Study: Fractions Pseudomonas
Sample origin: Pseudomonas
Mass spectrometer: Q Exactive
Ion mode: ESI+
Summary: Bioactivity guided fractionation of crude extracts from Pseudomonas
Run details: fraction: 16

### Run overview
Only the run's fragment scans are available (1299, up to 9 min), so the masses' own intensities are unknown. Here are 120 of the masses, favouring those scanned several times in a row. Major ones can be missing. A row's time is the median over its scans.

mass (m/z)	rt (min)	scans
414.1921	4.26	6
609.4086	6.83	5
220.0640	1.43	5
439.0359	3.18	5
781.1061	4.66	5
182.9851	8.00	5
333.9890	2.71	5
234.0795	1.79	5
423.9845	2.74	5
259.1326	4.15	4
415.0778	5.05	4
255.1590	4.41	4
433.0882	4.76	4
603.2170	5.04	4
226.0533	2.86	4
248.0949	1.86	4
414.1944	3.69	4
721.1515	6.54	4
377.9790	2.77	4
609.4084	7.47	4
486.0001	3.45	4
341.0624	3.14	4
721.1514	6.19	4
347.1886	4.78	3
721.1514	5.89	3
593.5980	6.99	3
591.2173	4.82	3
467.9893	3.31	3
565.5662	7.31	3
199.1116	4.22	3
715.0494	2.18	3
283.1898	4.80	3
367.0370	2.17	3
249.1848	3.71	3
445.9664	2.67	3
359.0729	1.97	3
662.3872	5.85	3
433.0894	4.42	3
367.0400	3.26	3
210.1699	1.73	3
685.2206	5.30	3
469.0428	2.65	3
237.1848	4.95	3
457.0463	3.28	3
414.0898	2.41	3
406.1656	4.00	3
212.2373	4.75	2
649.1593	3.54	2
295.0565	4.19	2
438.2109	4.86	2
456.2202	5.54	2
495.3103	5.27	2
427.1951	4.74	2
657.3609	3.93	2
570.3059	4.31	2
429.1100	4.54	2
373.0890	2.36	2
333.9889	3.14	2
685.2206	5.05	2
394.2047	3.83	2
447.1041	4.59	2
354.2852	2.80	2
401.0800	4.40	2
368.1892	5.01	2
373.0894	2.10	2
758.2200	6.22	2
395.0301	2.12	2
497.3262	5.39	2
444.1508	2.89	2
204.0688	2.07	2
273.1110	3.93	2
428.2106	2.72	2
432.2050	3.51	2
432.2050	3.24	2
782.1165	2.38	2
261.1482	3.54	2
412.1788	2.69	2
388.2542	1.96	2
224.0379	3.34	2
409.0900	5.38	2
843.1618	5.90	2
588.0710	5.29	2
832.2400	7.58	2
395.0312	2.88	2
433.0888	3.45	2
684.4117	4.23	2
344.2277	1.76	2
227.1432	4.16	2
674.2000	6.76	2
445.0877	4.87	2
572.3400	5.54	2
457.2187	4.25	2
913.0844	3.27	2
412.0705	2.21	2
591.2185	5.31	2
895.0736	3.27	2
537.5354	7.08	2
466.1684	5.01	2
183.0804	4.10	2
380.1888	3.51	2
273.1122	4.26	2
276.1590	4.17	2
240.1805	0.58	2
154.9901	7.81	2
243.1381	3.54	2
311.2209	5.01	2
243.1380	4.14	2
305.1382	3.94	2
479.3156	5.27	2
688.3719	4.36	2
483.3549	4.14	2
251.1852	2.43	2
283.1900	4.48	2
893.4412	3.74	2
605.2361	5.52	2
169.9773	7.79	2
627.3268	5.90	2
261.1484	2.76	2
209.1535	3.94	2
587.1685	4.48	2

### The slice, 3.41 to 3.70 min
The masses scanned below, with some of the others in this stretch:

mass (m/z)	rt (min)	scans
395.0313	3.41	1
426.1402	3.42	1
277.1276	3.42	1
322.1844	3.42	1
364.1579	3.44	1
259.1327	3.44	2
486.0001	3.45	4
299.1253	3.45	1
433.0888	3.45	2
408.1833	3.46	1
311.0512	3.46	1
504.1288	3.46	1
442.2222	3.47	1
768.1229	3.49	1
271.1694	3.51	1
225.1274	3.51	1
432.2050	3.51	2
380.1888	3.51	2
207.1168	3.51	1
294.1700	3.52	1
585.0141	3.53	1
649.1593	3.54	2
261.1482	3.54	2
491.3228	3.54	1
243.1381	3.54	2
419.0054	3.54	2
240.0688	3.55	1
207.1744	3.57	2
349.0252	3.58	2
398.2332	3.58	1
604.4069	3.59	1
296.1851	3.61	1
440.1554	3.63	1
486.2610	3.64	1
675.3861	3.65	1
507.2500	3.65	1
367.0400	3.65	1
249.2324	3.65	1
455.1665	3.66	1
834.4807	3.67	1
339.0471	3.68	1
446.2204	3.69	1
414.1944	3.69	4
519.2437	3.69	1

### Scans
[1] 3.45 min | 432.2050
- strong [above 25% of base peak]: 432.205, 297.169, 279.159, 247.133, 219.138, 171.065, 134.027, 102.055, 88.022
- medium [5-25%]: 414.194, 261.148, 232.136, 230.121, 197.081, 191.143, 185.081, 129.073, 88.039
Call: Ion formula C20H34NO7S+; adduct and structure open.
Assigned peaks: 432.205 C20H34NO7S+ (precursor); 414.194 C20H32NO6S+ (loss of H2O); 297.169 C16H25O5+; 279.159 C16H23O4+; 261.148 C16H21O3+; 247.133 C15H19O3+; 232.136 C11H22NO2S+; 230.121 C11H20NO2S+; 219.138 C14H19O2+; 197.081 C10H13O4+; 191.143 C13H19O+; 185.081 C9H13O4+; 171.065 C8H11O4+; 134.027 C4H8NO2S+; 129.073 C7H13S+; 102.055 C4H8NO2+; 88.039 C3H6NO2+; 88.022 C3H6NS+

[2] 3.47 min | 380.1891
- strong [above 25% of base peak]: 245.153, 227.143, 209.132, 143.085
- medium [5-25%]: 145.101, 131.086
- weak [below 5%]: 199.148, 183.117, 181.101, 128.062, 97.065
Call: Ion formula probably C20H30NO4S+.
Assigned peaks: 245.153 C16H21O2+; 227.143 C16H19O+; 209.132 C16H17+; 145.101 C11H13+; 143.085 C11H11+; 131.086 C10H11+

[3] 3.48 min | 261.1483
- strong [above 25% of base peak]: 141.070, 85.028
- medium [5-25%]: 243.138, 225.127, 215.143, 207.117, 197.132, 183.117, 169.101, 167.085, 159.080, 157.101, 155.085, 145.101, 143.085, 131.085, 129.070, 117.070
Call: Ion formula C16H21O3+; adduct and structure open.
Assigned peaks: 243.138 C16H19O2+ (loss of H2O); 225.127 C16H17O+ (loss of 2 H2O); 215.143 C15H19O+ (loss of CH2O2); 207.117 C16H15+ (loss of 3 H2O); 197.132 C15H17+ (loss of CH2O2 + H2O); 183.117 C14H15+ (loss of C2H6O3); 169.101 C13H13+ (loss of C3H8O3); 167.085 C13H11+; 159.080 C11H11O+; 157.101 C12H13+; 155.085 C12H11+; 145.101 C11H13+; 143.085 C11H11+; 141.070 C11H9+; 131.085 C10H11+; 129.070 C10H9+; 117.070 C9H9+; 85.028 C4H5O2+

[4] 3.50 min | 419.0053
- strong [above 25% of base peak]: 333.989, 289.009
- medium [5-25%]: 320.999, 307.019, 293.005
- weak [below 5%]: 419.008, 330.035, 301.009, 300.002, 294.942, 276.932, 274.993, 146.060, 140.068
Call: Probably not a sample metabolite as such: iron adduct ion, FeC17H15O9+.

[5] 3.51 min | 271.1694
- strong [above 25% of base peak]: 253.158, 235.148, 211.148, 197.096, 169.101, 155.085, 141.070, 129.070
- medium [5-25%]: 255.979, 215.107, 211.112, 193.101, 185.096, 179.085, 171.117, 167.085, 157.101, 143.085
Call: Ion formula C18H23O2+; adduct and structure open.
Assigned peaks: 253.158 C18H21O+ (loss of H2O); 235.148 C18H19+ (loss of 2 H2O); 215.107 C14H15O2+ (loss of C4H8); 211.148 C16H19+ (loss of C2H4O2); 211.112 C15H15O+ (loss of C3H8O); 197.096 C14H13O+ (loss of C4H10O); 193.101 C15H13+; 185.096 C13H13O+ (loss of C5H10O); 171.117 C13H15+; 169.101 C13H13+; 167.085 C13H11+; 157.101 C12H13+; 155.085 C12H11+; 143.085 C11H11+; 141.070 C11H9+; 129.070 C10H9+

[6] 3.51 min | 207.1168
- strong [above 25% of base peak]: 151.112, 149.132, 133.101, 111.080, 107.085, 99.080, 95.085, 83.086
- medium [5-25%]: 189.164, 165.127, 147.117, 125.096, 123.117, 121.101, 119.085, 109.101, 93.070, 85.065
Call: Ion formula C16H15+; adduct and structure open. Another ion of the same compound would help confirm this.

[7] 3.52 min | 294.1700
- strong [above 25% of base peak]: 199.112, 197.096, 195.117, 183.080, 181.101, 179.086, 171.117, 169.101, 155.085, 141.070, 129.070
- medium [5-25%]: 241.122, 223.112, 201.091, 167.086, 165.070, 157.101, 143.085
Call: Ion formula C16H24NO4+; adduct and structure open.
Assigned peaks: 241.122 C16H17O2+ (loss of 2 H2O + NH3); 223.112 C16H15O+; 201.091 C13H13O2+; 199.112 C14H15O+; 197.096 C14H13O+; 195.117 C15H15+; 183.080 C13H11O+; 181.101 C14H13+; 179.086 C14H11+; 171.117 C13H15+; 169.101 C13H13+; 167.086 C13H11+; 165.070 C13H9+; 157.101 C12H13+; 155.085 C12H11+; 143.085 C11H11+; 141.070 C11H9+; 129.070 C10H9+

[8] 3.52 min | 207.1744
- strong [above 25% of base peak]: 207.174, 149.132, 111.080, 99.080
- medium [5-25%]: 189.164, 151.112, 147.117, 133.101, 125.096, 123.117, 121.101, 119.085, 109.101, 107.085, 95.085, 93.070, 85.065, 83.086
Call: Ion formula C14H23O+; adduct and structure open.
Assigned peaks: 207.174 C14H23O+ (precursor); 189.164 C14H21+ (loss of H2O); 151.112 C10H15O+ (loss of C4H8); 149.132 C11H17+ (loss of C3H6O); 147.117 C11H15+ (loss of C3H8O); 133.101 C10H13+ (loss of C4H10O); 125.096 C8H13O+ (loss of C6H10); 123.117 C9H15+ (loss of C5H8O); 121.101 C9H13+ (loss of C5H10O); 119.085 C9H11+ (loss of C5H12O); 111.080 C7H11O+ (loss of C7H12); 109.101 C8H13+ (loss of C6H10O); 107.085 C8H11+; 99.080 C6H11O+; 95.085 C7H11+; 93.070 C7H9+; 85.065 C5H9O+; 83.086 C6H11+

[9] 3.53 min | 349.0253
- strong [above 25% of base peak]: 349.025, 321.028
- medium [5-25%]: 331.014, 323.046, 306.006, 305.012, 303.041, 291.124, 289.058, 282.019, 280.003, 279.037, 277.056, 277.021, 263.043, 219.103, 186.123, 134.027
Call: Mass differences fit H2O to 331.014.

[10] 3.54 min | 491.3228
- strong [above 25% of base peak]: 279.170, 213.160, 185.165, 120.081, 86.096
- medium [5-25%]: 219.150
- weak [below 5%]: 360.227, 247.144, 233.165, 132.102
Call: C26H43N4O5+; most likely C26H42N4O5 as [M+H]+. No structure assigned. Likely class: Polypeptides.
Chance of each structure for C26H42N4O5 [M+H]+: CC(C)CC(N)C(=O)NC(C(=O)NC(CC(C)C)C(=O)NC(Cc1ccccc1)C(=O)O)C(C)C (in silico) (0.06); CC(C)CC(N)C(=O)NC(CC(C)C)C(=O)NC(C(=O)NC(Cc1ccccc1)C(=O)O)C(C)C (0.05); something else (0.89)
Assigned peaks: 360.227 C20H30N3O3+; 279.170 C15H23N2O3+; 247.144 C14H19N2O2+; 219.150 C13H19N2O+; 213.160 C11H21N2O2+; 185.165 C10H21N2O+; 132.102 C6H14NO2+; 120.081 C8H10N+; 86.096 C5H12N+

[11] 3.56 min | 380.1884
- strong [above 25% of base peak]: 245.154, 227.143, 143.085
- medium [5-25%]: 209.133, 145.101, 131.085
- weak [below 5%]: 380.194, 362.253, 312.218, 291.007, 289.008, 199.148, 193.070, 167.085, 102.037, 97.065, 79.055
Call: Ion formula probably C20H30NO4S+.
Assigned peaks: 245.154 C16H21O2+; 227.143 C16H19O+; 209.133 C16H17+; 145.101 C11H13+; 143.085 C11H11+; 131.085 C10H11+; 102.037 C4H8NS+

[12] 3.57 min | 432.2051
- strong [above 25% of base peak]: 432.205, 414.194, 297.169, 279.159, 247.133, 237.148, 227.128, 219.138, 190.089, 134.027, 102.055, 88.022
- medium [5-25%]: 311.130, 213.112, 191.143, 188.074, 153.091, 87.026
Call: Ion formula probably C20H34NO7S+.
Assigned peaks: 432.205 C20H34NO7S+ (precursor); 414.194 C20H32NO6S+ (loss of H2O); 311.130 C16H23O4S+; 297.169 C16H25O5+; 279.159 C16H23O4+; 247.133 C15H19O3+; 237.148 C14H21O3+; 227.128 C12H19O4+; 219.138 C14H19O2+; 213.112 C11H17O4+; 191.143 C13H19O+; 190.089 C8H16NO2S+; 188.074 C8H14NO2S+; 153.091 C9H13O2+; 134.027 C4H8NO2S+; 102.055 C4H8NO2+; 88.022 C3H6NS+; 87.026 C4H7S+

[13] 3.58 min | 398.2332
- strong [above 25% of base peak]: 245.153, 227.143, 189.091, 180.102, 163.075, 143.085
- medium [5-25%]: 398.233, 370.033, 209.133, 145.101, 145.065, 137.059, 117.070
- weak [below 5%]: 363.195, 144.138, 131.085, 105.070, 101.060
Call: Ion formula C24H32NO4+; adduct and structure open.
Assigned peaks: 398.233 C24H32NO4+ (precursor); 245.153 C16H21O2+; 227.143 C16H19O+; 209.133 C16H17+; 189.091 C12H13O2+; 180.102 C10H14NO2+; 163.075 C10H11O2+; 145.101 C11H13+; 145.065 C10H9O+; 143.085 C11H11+; 137.059 C8H9O2+; 131.085 C10H11+; 117.070 C9H9+

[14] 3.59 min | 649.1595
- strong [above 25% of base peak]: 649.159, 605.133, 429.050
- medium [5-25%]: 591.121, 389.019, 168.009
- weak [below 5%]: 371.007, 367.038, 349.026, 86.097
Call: Tentative formulas, best first: C31H29N4O10S+ 0.09.

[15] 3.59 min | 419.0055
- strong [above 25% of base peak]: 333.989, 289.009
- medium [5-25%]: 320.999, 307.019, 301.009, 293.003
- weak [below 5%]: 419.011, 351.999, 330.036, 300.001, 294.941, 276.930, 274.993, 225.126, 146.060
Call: Probably not a sample metabolite as such: iron adduct ion, FeC17H15O9+.

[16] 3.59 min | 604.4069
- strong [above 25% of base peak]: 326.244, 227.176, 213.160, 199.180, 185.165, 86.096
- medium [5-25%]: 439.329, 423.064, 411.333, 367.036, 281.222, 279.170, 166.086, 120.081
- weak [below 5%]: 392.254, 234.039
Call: C32H54N5O6+; most likely C32H53N5O6 as [M+H]+. No structure assigned.
Assigned peaks: 411.333 C22H43N4O3+; 392.254 C21H34N3O4+; 326.244 C17H32N3O3+; 281.222 C16H29N2O2+; 279.170 C15H23N2O3+; 234.039 C11H8NO5+; 227.176 C12H23N2O2+; 213.160 C11H21N2O2+; 199.180 C11H23N2O+; 185.165 C10H21N2O+; 166.086 C9H12NO2+; 120.081 C8H10N+; 86.096 C5H12N+

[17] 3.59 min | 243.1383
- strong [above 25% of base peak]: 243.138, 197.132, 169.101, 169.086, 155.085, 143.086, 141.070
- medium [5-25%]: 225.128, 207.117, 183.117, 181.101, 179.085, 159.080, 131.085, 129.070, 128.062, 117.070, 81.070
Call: Ion formula C16H19O2+; adduct and structure open.
Assigned peaks: 243.138 C16H19O2+ (precursor); 225.128 C16H17O+ (loss of H2O); 207.117 C16H15+ (loss of 2 H2O); 197.132 C15H17+ (loss of CH2O2); 183.117 C14H15+ (loss of C2H4O2); 181.101 C14H13+ (loss of C2H6O2); 179.085 C14H11+; 169.101 C13H13+ (loss of C3H6O2); 159.080 C11H11O+ (loss of C5H8O); 155.085 C12H11+ (loss of C4H8O2); 143.086 C11H11+; 141.070 C11H9+; 131.085 C10H11+; 129.070 C10H9+; 117.070 C9H9+; 81.070 C6H9+

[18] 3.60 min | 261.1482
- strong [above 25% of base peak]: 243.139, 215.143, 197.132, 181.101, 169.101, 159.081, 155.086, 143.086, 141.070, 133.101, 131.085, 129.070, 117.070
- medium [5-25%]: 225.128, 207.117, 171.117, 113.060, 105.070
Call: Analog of Damsin (C=C1C(=O)OC2C1CCC(C)C1CCC(=O)C12C); mass difference +12.0000, +C. (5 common, 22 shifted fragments) Likely C16H20O3, observed as [M+H]+. The formula is firmer than the structure.
Assigned peaks: 243.139 C16H19O2+ (loss of H2O); 225.128 C16H17O+ (loss of 2 H2O); 215.143 C15H19O+ (loss of CH2O2); 207.117 C16H15+ (loss of 3 H2O); 197.132 C15H17+ (loss of CH2O2 + H2O); 181.101 C14H13+; 171.117 C13H15+ (loss of C3H6O3); 169.101 C13H13+ (loss of C3H8O3); 159.081 C11H11O+; 155.086 C12H11+; 143.086 C11H11+; 141.070 C11H9+; 133.101 C10H13+; 131.085 C10H11+; 129.070 C10H9+; 117.070 C9H9+; 105.070 C8H9+

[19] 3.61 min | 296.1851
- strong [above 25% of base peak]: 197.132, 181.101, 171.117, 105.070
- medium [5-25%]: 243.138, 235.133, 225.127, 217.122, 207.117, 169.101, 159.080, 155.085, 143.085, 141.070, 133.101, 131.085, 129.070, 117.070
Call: C16H26NO4+; most likely C16H22O4 as [M+NH4]+. No structure assigned.
Assigned peaks: 243.138 C16H19O2+ (loss of 2 H2O + NH3); 235.133 C14H19O3+ (loss of C2H7NO); 225.127 C16H17O+; 217.122 C14H17O2+; 207.117 C16H15+; 197.132 C15H17+; 181.101 C14H13+; 171.117 C13H15+; 169.101 C13H13+; 159.080 C11H11O+; 155.085 C12H11+; 143.085 C11H11+; 141.070 C11H9+; 133.101 C10H13+; 131.085 C10H11+; 129.070 C10H9+; 117.070 C9H9+; 105.070 C8H9+

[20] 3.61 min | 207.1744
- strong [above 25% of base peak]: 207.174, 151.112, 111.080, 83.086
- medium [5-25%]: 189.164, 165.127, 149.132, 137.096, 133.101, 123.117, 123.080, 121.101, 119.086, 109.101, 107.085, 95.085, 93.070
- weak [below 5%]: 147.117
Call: Ion formula C14H23O+; adduct and structure open.
Chance of each structure for C14H22O [M+H]+: CC(=O)C(C)=CC1C(C)=CCCC1(C)C (0.08); alpha-Irone, CC(=O)C=CC1C(C)=CCC(C)C1(C)C (0.05); something else (0.87)
Assigned peaks: 207.174 C14H23O+ (precursor); 189.164 C14H21+ (loss of H2O); 165.127 C11H17O+ (loss of C3H6); 151.112 C10H15O+ (loss of C4H8); 149.132 C11H17+ (loss of C3H6O); 147.117 C11H15+ (loss of C3H8O); 137.096 C9H13O+ (loss of C5H10); 133.101 C10H13+ (loss of C4H10O); 123.117 C9H15+ (loss of C5H8O); 123.080 C8H11O+ (loss of C6H12); 121.101 C9H13+ (loss of C5H10O); 119.086 C9H11+ (loss of C5H12O); 111.080 C7H11O+ (loss of C7H12); 109.101 C8H13+ (loss of C6H10O); 107.085 C8H11+; 95.085 C7H11+; 93.070 C7H9+; 83.086 C6H11+

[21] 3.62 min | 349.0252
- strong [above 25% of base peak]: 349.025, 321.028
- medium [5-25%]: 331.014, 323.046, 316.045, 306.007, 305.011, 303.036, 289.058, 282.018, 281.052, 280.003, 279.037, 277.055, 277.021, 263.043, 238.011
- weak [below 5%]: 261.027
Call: Mass differences fit H2O to 331.014.

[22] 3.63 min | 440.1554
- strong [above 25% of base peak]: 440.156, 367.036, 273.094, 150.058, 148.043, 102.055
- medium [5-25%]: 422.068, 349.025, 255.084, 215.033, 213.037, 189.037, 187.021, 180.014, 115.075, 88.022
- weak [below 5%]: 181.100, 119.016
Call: Small ions: 115.075 C6H11O2+, 102.055 C4H8NO2+. Tentative formulas, best first: C21H30NO5S2+ 0.09.

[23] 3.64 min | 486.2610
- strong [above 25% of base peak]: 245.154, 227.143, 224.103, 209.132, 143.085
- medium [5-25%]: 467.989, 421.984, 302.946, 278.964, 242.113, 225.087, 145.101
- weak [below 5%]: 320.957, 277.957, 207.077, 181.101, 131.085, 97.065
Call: Small ions: 145.101 C11H13+, 143.085 C11H11+.

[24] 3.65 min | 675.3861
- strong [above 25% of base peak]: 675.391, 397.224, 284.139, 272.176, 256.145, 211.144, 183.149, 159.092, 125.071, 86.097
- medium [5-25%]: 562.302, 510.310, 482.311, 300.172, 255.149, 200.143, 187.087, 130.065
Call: C37H51N6O6+; most likely C37H50N6O6 as [M+H]+. No structure assigned.
Assigned peaks: 675.391 C37H51N6O6+ (precursor); 562.302 C31H40N5O5+; 482.311 C27H40N5O3+; 397.224 C22H29N4O3+; 300.172 C19H24O3+•; 284.139 C16H18N3O2+; 272.176 C16H22N3O+; 256.145 C15H18N3O+; 255.149 C16H19N2O+; 211.144 C11H19N2O2+; 200.143 C14H18N+; 187.087 C11H11N2O+; 183.149 C10H19N2O+; 159.092 C10H11N2+; 130.065 C9H8N+; 125.071 C6H9N2O+; 86.097 C5H12N+

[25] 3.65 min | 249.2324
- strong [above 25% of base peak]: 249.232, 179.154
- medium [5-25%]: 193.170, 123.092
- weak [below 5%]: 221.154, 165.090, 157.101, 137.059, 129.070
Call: C16H29N2+; most likely C16H28N2 as [M+H]+. No structure assigned.
Assigned peaks: 249.232 C16H29N2+ (precursor); 193.170 C12H21N2+ (loss of C4H8); 179.154 C11H19N2+ (loss of C5H10); 129.070 C10H9+; 123.092 C7H11N2+

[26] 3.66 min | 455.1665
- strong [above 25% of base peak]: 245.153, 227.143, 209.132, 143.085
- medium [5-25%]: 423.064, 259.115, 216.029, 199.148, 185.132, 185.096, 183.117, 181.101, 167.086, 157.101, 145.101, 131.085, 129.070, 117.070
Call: Small ions: 157.101 C12H13+, 145.101 C11H13+, 143.085 C11H11+, 131.085 C10H11+, 129.070 C10H9+, 117.070 C9H9+. Tentative formulas, best first: C20H27N2O10+ 0.42.

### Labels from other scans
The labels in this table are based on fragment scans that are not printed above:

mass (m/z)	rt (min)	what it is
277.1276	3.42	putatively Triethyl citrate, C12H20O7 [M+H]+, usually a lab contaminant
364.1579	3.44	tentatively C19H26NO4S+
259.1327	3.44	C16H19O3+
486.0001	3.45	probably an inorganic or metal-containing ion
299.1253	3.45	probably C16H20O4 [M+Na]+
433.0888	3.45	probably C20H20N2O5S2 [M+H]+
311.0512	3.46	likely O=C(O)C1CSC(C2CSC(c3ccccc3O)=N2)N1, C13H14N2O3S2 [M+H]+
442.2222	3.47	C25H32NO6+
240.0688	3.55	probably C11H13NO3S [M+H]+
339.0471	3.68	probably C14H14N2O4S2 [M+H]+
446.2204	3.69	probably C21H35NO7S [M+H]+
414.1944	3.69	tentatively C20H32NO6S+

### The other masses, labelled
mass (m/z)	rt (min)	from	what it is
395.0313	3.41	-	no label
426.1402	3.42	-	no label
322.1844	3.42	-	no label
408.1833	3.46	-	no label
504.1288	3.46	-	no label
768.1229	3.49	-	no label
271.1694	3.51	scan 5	C18H23O2+
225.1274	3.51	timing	probably [M+H-2H2O]+ of the molecule that gives 261.1482 (C16H20O3)
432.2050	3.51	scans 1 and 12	C20H34NO7S+
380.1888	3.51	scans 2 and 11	tentatively C20H30NO4S+
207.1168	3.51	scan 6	probably C16H15+
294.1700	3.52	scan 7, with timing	probably [M+NH4]+ of the molecule that gives 299.1253 (C16H20O4)
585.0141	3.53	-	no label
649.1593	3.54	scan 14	no label
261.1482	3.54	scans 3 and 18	probably C16H20O3 [M+H]+
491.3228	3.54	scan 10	probably C26H42N4O5 [M+H]+
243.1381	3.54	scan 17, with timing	probably [M+H-H2O]+ of the molecule that gives 261.1482 (C16H20O3)
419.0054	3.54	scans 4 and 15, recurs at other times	probably an iron adduct ion (perhaps background, or a peak's tail)
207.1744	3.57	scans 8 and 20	C14H23O+
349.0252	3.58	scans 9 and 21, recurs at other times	no label (perhaps background, or a peak's tail)
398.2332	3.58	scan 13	C24H32NO4+
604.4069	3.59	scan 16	probably C32H53N5O6 [M+H]+
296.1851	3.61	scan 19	probably C16H22O4 [M+NH4]+
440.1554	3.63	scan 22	no label
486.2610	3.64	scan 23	no label
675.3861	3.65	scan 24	probably C37H50N6O6 [M+H]+
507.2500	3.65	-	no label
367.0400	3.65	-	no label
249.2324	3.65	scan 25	probably C16H28N2 [M+H]+
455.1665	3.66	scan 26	no label
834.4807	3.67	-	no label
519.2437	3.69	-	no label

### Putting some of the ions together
- At 3.45 min, 2 masses probably come from one molecule, C16H20O4: 299.1253 [M+Na]+ and 294.1700 [M+NH4]+.
- At 3.54 min, 3 masses probably come from one molecule, C16H20O3: 261.1482 [M+H]+, 243.1381 [M+H-H2O]+ and 225.1274 [M+H-2H2O]+.